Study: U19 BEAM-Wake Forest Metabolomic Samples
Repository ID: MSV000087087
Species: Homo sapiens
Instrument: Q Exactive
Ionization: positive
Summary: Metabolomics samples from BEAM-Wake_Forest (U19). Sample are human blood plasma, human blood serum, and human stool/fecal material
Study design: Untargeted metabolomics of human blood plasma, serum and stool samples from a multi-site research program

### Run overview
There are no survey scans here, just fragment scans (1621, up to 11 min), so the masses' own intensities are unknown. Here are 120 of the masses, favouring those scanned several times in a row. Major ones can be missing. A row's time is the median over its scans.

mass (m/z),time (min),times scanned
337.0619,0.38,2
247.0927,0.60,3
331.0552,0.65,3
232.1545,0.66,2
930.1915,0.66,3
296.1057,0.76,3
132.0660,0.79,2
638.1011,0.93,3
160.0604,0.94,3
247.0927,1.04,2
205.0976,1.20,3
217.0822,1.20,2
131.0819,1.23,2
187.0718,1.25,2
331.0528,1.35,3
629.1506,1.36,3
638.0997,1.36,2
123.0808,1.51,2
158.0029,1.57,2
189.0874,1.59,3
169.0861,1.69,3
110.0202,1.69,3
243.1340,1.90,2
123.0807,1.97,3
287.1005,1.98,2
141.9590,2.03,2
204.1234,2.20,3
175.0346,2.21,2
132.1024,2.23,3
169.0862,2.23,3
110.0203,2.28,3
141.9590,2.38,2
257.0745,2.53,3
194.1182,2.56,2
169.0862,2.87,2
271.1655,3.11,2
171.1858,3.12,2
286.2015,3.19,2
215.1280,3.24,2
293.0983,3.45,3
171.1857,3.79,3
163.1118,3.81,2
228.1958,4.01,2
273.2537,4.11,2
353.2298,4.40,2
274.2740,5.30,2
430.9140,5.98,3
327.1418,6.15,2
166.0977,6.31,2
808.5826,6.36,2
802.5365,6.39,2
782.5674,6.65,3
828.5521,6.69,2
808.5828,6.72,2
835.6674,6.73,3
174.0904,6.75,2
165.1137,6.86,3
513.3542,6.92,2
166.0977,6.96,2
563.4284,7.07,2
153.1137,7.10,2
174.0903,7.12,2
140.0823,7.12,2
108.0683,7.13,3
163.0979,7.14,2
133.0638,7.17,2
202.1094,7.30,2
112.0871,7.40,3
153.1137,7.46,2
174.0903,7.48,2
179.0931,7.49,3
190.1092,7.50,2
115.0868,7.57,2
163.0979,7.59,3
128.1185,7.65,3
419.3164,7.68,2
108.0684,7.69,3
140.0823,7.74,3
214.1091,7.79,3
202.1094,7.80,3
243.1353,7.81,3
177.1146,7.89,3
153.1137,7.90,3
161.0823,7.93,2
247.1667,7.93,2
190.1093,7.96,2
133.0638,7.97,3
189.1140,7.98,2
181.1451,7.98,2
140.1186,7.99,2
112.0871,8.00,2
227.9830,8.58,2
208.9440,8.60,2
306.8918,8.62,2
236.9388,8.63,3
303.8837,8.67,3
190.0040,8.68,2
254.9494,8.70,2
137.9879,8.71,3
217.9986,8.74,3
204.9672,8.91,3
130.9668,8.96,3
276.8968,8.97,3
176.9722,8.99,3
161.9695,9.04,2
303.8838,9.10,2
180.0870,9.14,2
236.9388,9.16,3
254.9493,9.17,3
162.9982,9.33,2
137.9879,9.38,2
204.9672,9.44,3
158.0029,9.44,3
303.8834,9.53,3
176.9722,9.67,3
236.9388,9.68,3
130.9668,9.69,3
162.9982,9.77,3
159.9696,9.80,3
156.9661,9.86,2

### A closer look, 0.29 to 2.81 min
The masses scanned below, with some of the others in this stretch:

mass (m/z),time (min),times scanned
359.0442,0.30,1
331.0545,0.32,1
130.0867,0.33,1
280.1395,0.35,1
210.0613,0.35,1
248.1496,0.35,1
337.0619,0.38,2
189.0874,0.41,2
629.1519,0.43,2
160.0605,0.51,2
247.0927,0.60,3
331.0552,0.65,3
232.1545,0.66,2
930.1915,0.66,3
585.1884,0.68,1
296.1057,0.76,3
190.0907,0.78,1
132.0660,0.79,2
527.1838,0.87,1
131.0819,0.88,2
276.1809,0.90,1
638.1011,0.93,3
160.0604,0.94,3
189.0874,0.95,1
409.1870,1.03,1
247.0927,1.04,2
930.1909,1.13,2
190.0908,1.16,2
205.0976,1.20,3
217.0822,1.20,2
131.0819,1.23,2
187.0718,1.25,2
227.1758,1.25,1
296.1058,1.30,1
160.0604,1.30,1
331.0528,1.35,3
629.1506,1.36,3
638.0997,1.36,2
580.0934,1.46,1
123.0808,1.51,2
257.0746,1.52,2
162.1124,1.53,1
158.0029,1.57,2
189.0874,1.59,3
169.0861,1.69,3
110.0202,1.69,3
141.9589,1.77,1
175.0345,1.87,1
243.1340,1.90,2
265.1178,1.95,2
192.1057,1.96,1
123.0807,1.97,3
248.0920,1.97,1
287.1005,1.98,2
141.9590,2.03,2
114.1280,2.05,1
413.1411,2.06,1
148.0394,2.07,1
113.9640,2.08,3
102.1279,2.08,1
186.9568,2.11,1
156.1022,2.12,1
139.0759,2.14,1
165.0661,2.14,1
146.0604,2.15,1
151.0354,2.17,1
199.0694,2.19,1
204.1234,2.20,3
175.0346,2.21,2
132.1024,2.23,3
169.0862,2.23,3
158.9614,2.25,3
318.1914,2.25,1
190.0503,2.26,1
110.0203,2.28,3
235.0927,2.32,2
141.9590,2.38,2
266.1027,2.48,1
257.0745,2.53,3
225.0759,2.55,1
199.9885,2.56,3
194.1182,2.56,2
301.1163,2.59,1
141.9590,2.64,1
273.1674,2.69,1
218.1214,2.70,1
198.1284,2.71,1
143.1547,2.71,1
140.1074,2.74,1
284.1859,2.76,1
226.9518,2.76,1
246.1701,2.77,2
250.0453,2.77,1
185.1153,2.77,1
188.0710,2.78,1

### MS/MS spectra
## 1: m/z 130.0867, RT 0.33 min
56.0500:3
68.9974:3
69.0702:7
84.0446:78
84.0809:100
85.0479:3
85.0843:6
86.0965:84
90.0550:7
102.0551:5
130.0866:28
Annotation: Ion C6H12NO2+, likely [M+H]+ of C6H11NO2; structure open.
Candidates for C6H11NO2 [M+H]+, with the chance of each: 2-iminohexanoic acid, CCCCC(=N)C(=O)O: 0.08 | 2-imino-3-methylpentanoic acid, CCC(C)C(=N)C(=O)O: 0.07 | not listed: 0.85
Peaks: m/z 130.0866 C6H12NO2+ (precursor) | m/z 102.0551 C4H8NO2+ | m/z 90.0550 C3H8NO2+ | m/z 86.0965 C5H12N+ | m/z 84.0809 C5H10N+ | m/z 84.0446 C4H6NO+ | m/z 69.0702 C5H9+

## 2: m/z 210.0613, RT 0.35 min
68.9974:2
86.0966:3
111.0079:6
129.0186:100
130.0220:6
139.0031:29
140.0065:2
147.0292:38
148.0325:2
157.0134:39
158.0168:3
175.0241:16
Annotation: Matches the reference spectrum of Citric acid. Formula C6H8O7, ion [M+NH4]+, structure O=C(O)CC(O)(CC(=O)O)C(=O)O. (Organic acids and derivatives > Carboxylic acids and derivatives).
Peaks: m/z 175.0241 C6H7O6+ | m/z 157.0134 C6H5O5+ | m/z 147.0292 C5H7O5+ | m/z 129.0186 C5H5O4+ | m/z 111.0079 C5H3O3+ | m/z 68.9974 C3HO2+

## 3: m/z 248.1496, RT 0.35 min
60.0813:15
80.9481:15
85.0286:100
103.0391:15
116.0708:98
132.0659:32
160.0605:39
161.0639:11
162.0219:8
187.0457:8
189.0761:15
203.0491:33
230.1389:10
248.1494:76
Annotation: Fragments are those of a acylcarnitine. Mass fits CAR 4:0;O, C11H21NO5, as [M+H]+.
Peaks: m/z 248.1494 C11H22NO5+ (precursor) | m/z 230.1389 C11H20NO4+ | m/z 189.0761 C8H13O5+ | m/z 160.0605 C6H10NO4+ | m/z 132.0659 C5H10NO3+ | m/z 116.0708 C5H10NO2+ | m/z 103.0391 C4H7O3+ | m/z 85.0286 C4H5O2+ | m/z 60.0813 C3H10N+

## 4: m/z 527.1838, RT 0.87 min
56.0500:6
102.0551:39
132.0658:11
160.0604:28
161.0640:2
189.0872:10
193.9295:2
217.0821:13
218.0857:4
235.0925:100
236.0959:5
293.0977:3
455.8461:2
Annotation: Low-mass fragments fit 132.0658 C5H10NO3+, 102.0551 C4H8NO2+, 56.0500 C3H6N+. No formula scored well. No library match.

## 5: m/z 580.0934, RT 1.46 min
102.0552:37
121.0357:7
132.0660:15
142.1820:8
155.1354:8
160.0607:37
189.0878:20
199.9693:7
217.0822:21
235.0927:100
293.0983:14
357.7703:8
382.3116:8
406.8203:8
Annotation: Low-mass fragments fit 160.0607 C6H10NO4+, 132.0660 C5H10NO3+, 102.0552 C4H8NO2+. No formula scored well. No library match.

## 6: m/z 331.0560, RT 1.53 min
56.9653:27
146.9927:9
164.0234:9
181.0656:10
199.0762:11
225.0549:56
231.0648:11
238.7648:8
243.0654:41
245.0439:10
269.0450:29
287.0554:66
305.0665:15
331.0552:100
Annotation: Tentative formulas, best first: C15H11N2O7+, score 0.37. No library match.

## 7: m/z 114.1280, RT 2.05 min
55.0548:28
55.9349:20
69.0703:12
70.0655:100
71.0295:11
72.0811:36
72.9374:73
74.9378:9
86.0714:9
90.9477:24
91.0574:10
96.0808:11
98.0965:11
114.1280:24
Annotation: Ion C7H16N+, likely [M+H]+ of C7H15N; structure open.
Peaks: m/z 114.1280 C7H16N+ (precursor) | m/z 98.0965 C6H12N+ | m/z 72.0811 C4H10N+ | m/z 70.0655 C4H8N+ | m/z 69.0703 C5H9+ | m/z 55.0548 C4H7+

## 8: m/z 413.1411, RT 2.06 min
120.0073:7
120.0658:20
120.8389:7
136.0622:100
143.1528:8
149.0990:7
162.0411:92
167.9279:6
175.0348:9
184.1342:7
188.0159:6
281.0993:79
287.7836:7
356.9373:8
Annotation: Likely N6-Threonylcarbamoyladenosine, CC(O)C(NC(=O)Nc1ncnc2c1ncn2C1OC(CO)C(O)C1O)C(=O)O (C15H20N6O8, [M+H]+). Class: Purine nucleosides.
Candidates for C15H20N6O8 [M+H]+, with the chance of each: N6-Threonylcarbamoyladenosine, CC(O)C(NC(=O)Nc1ncnc2c1ncn2C1OC(CO)C(O)C1O)C(=O)O: 0.74 | not listed: 0.26
Peaks: m/z 281.0993 C10H13N6O4+ (piece *n1cnc2c(NC(=O)NC(C(=O)O)C(C)O)ncnc21) | m/z 184.1342 C10H18NO2+ | m/z 175.0348 C5H7N2O5+ | m/z 162.0411 C6H4N5O+ | m/z 136.0622 C5H6N5+ protonated adenine | m/z 120.0658 C4H10NO3+ (piece *NC(C(=O)O)C(C)O)

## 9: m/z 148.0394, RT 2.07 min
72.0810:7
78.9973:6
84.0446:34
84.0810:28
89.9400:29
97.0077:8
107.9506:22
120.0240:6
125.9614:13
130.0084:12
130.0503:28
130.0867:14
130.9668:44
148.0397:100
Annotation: Ion formula probably C8H6NO2+. This spectrum alone may not be enough to confirm it. Some main peaks are unassigned, so the spectrum may be mixed.

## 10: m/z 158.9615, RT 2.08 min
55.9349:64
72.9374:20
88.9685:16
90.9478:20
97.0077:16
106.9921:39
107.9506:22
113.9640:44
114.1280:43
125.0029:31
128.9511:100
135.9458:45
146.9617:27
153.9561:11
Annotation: Reads as salt cluster ion.

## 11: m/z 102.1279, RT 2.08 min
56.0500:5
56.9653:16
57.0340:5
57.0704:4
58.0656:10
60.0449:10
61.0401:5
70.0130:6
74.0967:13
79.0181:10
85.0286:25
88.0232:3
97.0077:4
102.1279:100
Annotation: Ion C6H16N+, likely [M+H]+ of C6H15N; structure open.

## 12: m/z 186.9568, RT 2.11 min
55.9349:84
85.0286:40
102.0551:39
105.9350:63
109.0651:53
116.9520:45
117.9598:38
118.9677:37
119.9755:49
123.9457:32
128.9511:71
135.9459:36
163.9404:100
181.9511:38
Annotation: Reads as inorganic or metal-containing ion.

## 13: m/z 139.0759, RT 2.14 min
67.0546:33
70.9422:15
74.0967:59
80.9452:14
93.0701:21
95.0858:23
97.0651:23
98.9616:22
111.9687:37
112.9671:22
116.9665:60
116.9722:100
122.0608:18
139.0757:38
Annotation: Precursor loses C2H2O to 97.0651, CO2 to 95.0858, CH2O2 to 93.0701. Low-mass fragments fit 97.0651 C6H9O+, 95.0858 C7H11+, 93.0701 C7H9+, 74.0967 C4H12N+, 67.0546 C5H7+. No formula scored well. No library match.

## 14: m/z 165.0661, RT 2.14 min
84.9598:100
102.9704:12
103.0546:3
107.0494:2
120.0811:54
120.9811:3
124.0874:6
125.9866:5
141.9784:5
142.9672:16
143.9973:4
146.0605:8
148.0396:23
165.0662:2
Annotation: Ion formula probably C8H9N2O2+. This spectrum alone may not be enough to confirm it. Some main peaks are unassigned, so the spectrum may be mixed.

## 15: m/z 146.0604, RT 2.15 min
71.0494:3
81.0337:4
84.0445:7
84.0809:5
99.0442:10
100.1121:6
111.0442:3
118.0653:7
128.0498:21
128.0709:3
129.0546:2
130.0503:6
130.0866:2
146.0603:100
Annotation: Ion formula probably C9H8NO+.

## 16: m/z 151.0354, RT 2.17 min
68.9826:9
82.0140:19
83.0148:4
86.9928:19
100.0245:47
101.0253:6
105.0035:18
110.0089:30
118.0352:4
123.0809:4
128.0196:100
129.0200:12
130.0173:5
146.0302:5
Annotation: Likely magnesium adduct ion: MgC5H7N2O2+.

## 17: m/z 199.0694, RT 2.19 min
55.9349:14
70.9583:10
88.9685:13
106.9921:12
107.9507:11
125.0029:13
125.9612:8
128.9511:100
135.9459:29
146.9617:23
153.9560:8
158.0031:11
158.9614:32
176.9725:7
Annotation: Composition C6H12N2NaO4+; not identified further. Another ion of the same compound would help confirm this. Some main peaks are unassigned, so the spectrum may be mixed.

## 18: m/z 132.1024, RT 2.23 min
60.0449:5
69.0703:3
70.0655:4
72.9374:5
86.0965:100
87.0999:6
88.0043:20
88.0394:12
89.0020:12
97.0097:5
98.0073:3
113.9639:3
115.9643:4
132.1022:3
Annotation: Tentatively Leucine, CC(C)CC(N)C(=O)O or a related isomer (C6H13NO2, [M+H]+). Class: Carboxylic acids and derivatives.
Peaks: m/z 132.1022 C6H14NO2+ (precursor) | m/z 88.0394 C3H6NO2+ | m/z 86.0965 C5H12N+ | m/z 60.0449 C2H6NO+

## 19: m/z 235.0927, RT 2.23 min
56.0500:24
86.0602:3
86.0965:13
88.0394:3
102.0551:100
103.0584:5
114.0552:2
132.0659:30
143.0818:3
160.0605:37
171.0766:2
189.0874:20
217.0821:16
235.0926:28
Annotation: Likely Ethylenediaminetriacetic acid, O=C(O)CNCCN(CC(=O)O)CC(=O)O (C8H14N2O6, [M+H]+). Class: Carboxylic acids and derivatives.
Candidates for C8H14N2O6 [M+H]+, with the chance of each: Ethylenediaminetriacetic acid, O=C(O)CNCCN(CC(=O)O)CC(=O)O: 0.71 | not listed: 0.29
Peaks: m/z 235.0926 C8H15N2O6+ (precursor) | m/z 217.0821 C8H13N2O5+ | m/z 189.0874 C7H13N2O4+ | m/z 160.0605 C6H10NO4+ (piece *CCN(CC(=O)O)CC(=O)O) | m/z 132.0659 C5H10NO3+ | m/z 102.0551 C4H8NO2+ (piece *CCNCC(=O)O) | m/z 86.0965 C5H12N+ | m/z 56.0500 C3H6N+

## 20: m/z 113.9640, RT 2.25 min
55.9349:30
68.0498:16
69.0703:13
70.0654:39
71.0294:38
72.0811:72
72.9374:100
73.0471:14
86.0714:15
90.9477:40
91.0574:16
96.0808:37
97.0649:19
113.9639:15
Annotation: Likely iron adduct ion: FeC2H4NO+. This scan alone may not settle the call.

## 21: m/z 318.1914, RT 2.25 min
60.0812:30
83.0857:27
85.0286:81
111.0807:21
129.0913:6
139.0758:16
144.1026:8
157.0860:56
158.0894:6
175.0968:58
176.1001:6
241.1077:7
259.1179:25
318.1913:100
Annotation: Tentatively the lipid CAR 8:1;O2 (C15H27NO6, [M+H]+).
Peaks: m/z 318.1913 C15H28NO6+ (precursor) | m/z 259.1179 C12H19O6+ | m/z 241.1077 C12H17O5+ | m/z 175.0968 C8H15O4+ | m/z 157.0860 C8H13O3+ | m/z 144.1026 C7H14NO2+ | m/z 139.0758 C8H11O2+ | m/z 129.0913 C7H13O2+ | m/z 111.0807 C7H11O+ | m/z 85.0286 C4H5O2+ | m/z 83.0857 C6H11+ | m/z 60.0812 C3H10N+

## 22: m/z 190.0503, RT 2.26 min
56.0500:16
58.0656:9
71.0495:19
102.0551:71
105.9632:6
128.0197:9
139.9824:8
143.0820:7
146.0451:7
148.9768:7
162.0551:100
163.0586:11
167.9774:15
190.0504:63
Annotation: Composition C10H8NO3+; not identified further. This scan alone may not settle the call.

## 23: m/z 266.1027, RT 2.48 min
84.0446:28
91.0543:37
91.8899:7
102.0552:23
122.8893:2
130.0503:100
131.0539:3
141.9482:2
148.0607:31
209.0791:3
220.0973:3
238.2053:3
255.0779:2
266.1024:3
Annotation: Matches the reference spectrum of N-Phenylacetylglutamic acid. Formula C13H15NO5, ion [M+H]+, structure O=C(O)CCC(NC(=O)Cc1ccccc1)C(=O)O. Belongs to Organic acids and derivatives / Carboxylic acids and derivatives.
Peaks: m/z 266.1024 C13H16NO5+ (precursor) | m/z 220.0973 C12H14NO3+ | m/z 148.0607 C5H10NO4+ (piece *NC(CCC(=O)O)C(=O)O) | m/z 130.0503 C5H8NO3+ | m/z 102.0552 C4H8NO2+ | m/z 91.0543 C7H7+ benzyl/tropylium | m/z 84.0446 C4H6NO+

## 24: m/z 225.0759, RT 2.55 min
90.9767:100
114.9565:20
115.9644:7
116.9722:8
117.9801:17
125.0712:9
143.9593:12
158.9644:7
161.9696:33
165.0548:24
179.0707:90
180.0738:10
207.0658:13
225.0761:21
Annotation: Ion C11H13O5+, likely [M+H]+ of C11H12O5; structure open. Some main peaks are unassigned, so the spectrum may be mixed.

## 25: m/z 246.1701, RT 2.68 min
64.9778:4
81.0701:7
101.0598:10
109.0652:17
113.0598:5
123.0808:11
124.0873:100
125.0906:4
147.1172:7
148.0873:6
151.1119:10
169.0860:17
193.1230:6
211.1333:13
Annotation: Ion C12H24NO4+, likely [M+NH4]+ of C12H20O4; structure open.

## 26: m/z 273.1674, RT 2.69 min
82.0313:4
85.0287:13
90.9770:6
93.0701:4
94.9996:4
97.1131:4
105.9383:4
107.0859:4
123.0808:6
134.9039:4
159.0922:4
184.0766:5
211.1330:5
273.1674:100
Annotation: Low-mass fragments fit 107.0859 C8H11+, 93.0701 C7H9+. No formula scored well. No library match.

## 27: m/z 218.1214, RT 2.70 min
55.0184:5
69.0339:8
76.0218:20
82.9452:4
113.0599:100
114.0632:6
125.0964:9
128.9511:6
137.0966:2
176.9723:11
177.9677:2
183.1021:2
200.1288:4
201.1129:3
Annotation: Tentative formulas, best first: C10H20NO2S+, score 0.51. The first would be C10H19NO2S as [M+H]+. Assuming C10H20NO2S+: assigned ions: 125.0964 C8H13O+, 113.0599 C6H9O2+, 76.0218 C2H6NS+, 69.0339 C4H5O+, 55.0184 C3H3O+. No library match.

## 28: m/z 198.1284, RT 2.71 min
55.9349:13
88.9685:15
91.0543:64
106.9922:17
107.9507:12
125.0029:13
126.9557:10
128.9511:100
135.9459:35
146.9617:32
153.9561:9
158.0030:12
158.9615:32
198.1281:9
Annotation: Composition C14H16N+; not identified further. Some main peaks are unassigned, so the spectrum may be mixed.

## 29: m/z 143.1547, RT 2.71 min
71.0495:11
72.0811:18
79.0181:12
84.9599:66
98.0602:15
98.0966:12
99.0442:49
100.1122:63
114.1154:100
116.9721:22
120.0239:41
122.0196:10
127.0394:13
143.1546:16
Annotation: Ion C8H19N2+, likely [M+H]+ of C8H18N2; structure open. Some main peaks are unassigned, so the spectrum may be mixed.

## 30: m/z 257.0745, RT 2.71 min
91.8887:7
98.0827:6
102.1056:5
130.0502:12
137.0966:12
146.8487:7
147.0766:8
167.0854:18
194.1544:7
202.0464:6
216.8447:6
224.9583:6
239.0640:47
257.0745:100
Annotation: Composition C8H14N2NaO6+; not identified further. Another ion of the same compound would help confirm this.

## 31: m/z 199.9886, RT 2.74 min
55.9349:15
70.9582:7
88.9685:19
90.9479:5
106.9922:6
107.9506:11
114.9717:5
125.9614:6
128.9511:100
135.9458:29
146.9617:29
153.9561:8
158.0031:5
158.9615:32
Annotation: Reads as inorganic or metal-containing ion.

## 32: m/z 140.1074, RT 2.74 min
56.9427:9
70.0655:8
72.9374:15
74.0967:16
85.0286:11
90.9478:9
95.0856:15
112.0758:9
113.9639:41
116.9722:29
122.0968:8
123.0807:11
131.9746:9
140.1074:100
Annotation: Ion formula probably C8H14NO+.

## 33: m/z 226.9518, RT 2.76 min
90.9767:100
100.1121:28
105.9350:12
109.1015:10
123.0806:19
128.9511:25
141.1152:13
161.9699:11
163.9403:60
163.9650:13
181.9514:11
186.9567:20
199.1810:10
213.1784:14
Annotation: Reads as salt cluster ion. This scan alone may not settle the call.

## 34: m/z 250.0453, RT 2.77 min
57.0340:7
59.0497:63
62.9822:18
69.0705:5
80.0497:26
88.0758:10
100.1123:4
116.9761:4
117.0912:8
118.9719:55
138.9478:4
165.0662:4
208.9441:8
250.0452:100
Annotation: Low-mass fragments fit 80.0497 C5H6N+, 59.0497 C3H7O+, 57.0340 C3H5O+. No formula scored well. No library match.

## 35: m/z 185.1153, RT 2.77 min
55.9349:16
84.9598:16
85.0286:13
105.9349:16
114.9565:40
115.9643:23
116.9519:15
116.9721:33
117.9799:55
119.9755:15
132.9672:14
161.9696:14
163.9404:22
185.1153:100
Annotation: Reads as inorganic or metal-containing ion. This scan alone may not settle the call.

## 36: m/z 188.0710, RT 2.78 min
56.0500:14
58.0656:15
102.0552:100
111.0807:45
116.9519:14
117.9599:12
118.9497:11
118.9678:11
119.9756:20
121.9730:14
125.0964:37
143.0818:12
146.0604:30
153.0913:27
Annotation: Ion formula probably C11H10NO2+. Another ion of the same compound would help confirm this.

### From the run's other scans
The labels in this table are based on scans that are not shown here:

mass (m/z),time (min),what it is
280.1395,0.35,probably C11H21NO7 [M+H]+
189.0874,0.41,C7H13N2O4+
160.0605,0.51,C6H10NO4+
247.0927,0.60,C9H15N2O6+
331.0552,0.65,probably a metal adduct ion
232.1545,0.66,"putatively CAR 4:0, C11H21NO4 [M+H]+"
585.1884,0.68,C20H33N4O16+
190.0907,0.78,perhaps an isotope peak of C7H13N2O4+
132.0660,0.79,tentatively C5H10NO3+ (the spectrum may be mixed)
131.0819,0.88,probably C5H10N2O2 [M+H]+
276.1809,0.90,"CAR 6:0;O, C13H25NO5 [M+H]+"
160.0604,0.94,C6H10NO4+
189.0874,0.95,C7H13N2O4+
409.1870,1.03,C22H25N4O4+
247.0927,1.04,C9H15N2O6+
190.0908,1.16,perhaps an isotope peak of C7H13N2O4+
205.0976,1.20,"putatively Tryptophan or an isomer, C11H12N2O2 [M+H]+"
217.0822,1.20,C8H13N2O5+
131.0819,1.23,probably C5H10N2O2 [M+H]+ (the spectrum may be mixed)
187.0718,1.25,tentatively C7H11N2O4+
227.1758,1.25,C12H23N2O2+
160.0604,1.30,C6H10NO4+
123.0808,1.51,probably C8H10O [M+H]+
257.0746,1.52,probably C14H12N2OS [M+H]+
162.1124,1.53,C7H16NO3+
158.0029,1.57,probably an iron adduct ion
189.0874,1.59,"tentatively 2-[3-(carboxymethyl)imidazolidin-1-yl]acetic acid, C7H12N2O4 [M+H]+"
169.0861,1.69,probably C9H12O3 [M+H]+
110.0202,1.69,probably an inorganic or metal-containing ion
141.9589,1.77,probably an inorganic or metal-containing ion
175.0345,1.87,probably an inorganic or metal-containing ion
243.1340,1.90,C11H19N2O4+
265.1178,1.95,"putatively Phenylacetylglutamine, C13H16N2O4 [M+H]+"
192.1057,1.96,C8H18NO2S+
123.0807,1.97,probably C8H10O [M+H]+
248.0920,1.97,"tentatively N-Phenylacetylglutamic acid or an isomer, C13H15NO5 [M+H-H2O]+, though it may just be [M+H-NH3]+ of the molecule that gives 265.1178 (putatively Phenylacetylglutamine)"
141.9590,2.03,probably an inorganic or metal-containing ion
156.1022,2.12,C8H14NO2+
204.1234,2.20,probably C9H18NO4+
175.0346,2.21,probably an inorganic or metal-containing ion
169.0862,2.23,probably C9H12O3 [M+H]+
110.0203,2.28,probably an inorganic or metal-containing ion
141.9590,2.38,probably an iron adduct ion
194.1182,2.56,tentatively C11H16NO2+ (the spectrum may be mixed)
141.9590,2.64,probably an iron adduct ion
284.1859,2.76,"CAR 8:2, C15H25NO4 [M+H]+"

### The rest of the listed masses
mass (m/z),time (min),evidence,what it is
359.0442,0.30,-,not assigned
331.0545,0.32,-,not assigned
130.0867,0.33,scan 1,probably C6H11NO2 [M+H]+
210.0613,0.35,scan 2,"putatively Citric acid, C6H8O7 [M+NH4]+"
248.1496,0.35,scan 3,"CAR 4:0;O, C11H21NO5 [M+H]+"
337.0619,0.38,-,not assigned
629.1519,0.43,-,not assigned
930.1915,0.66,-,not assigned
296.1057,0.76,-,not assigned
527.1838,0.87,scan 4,not assigned
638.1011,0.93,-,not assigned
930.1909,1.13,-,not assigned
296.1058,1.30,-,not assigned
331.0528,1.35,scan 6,not assigned
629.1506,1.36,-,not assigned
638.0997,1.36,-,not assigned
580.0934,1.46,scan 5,not assigned
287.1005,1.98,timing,probably [M+Na]+ of the molecule that gives 265.1178 (putatively Phenylacetylglutamine)
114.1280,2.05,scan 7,probably C7H15N [M+H]+
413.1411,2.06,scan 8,"likely N6-Threonylcarbamoyladenosine, C15H20N6O8 [M+H]+"
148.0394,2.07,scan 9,tentatively C8H6NO2+ (the spectrum may be mixed)
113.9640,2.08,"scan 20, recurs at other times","probably an iron adduct ion (perhaps background, or a peak's tail)"
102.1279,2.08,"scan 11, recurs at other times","probably C6H15N [M+H]+ (perhaps background, or a peak's tail)"
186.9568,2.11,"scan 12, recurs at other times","probably an inorganic or metal-containing ion (perhaps background, or a peak's tail)"
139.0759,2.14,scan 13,not assigned
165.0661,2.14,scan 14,tentatively C8H9N2O2+ (the spectrum may be mixed)
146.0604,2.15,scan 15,tentatively C9H8NO+
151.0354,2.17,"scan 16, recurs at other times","probably a magnesium adduct ion (perhaps background, or a peak's tail)"
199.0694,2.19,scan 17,probably C6H12N2NaO4+ (the spectrum may be mixed)
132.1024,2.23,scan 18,"tentatively Leucine or an isomer, C6H13NO2 [M+H]+"
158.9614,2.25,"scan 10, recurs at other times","probably a salt cluster ion (perhaps background, or a peak's tail)"
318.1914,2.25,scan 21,"tentatively CAR 8:1;O2, C15H27NO6 [M+H]+"
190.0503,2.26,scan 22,probably C10H8NO3+
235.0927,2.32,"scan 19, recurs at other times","likely Ethylenediaminetriacetic acid, C8H14N2O6 [M+H]+ (perhaps background, or a peak's tail)"
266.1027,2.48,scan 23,"putatively N-Phenylacetylglutamic acid, C13H15NO5 [M+H]+"
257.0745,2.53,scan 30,probably C8H14N2NaO6+
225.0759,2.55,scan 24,probably C11H12O5 [M+H]+ (the spectrum may be mixed)
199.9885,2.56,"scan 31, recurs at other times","probably an inorganic or metal-containing ion (perhaps background, or a peak's tail)"
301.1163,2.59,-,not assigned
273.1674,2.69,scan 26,not assigned
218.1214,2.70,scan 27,not assigned
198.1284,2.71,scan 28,probably C14H16N+ (the spectrum may be mixed)
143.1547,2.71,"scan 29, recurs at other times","probably C8H18N2 [M+H]+ (the spectrum may be mixed) (perhaps background, or a peak's tail)"
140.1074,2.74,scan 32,tentatively C8H14NO+
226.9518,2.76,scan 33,probably a salt cluster ion
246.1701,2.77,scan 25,probably C12H20O4 [M+NH4]+
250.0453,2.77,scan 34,not assigned
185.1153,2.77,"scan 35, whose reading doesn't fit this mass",not assigned
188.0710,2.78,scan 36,tentatively C11H10NO2+

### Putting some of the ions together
- At 1.95 min, 2 masses probably come from one molecule, putatively Phenylacetylglutamine (C13H16N2O4): 265.1178 [M+H]+ and 287.1005 [M+Na]+.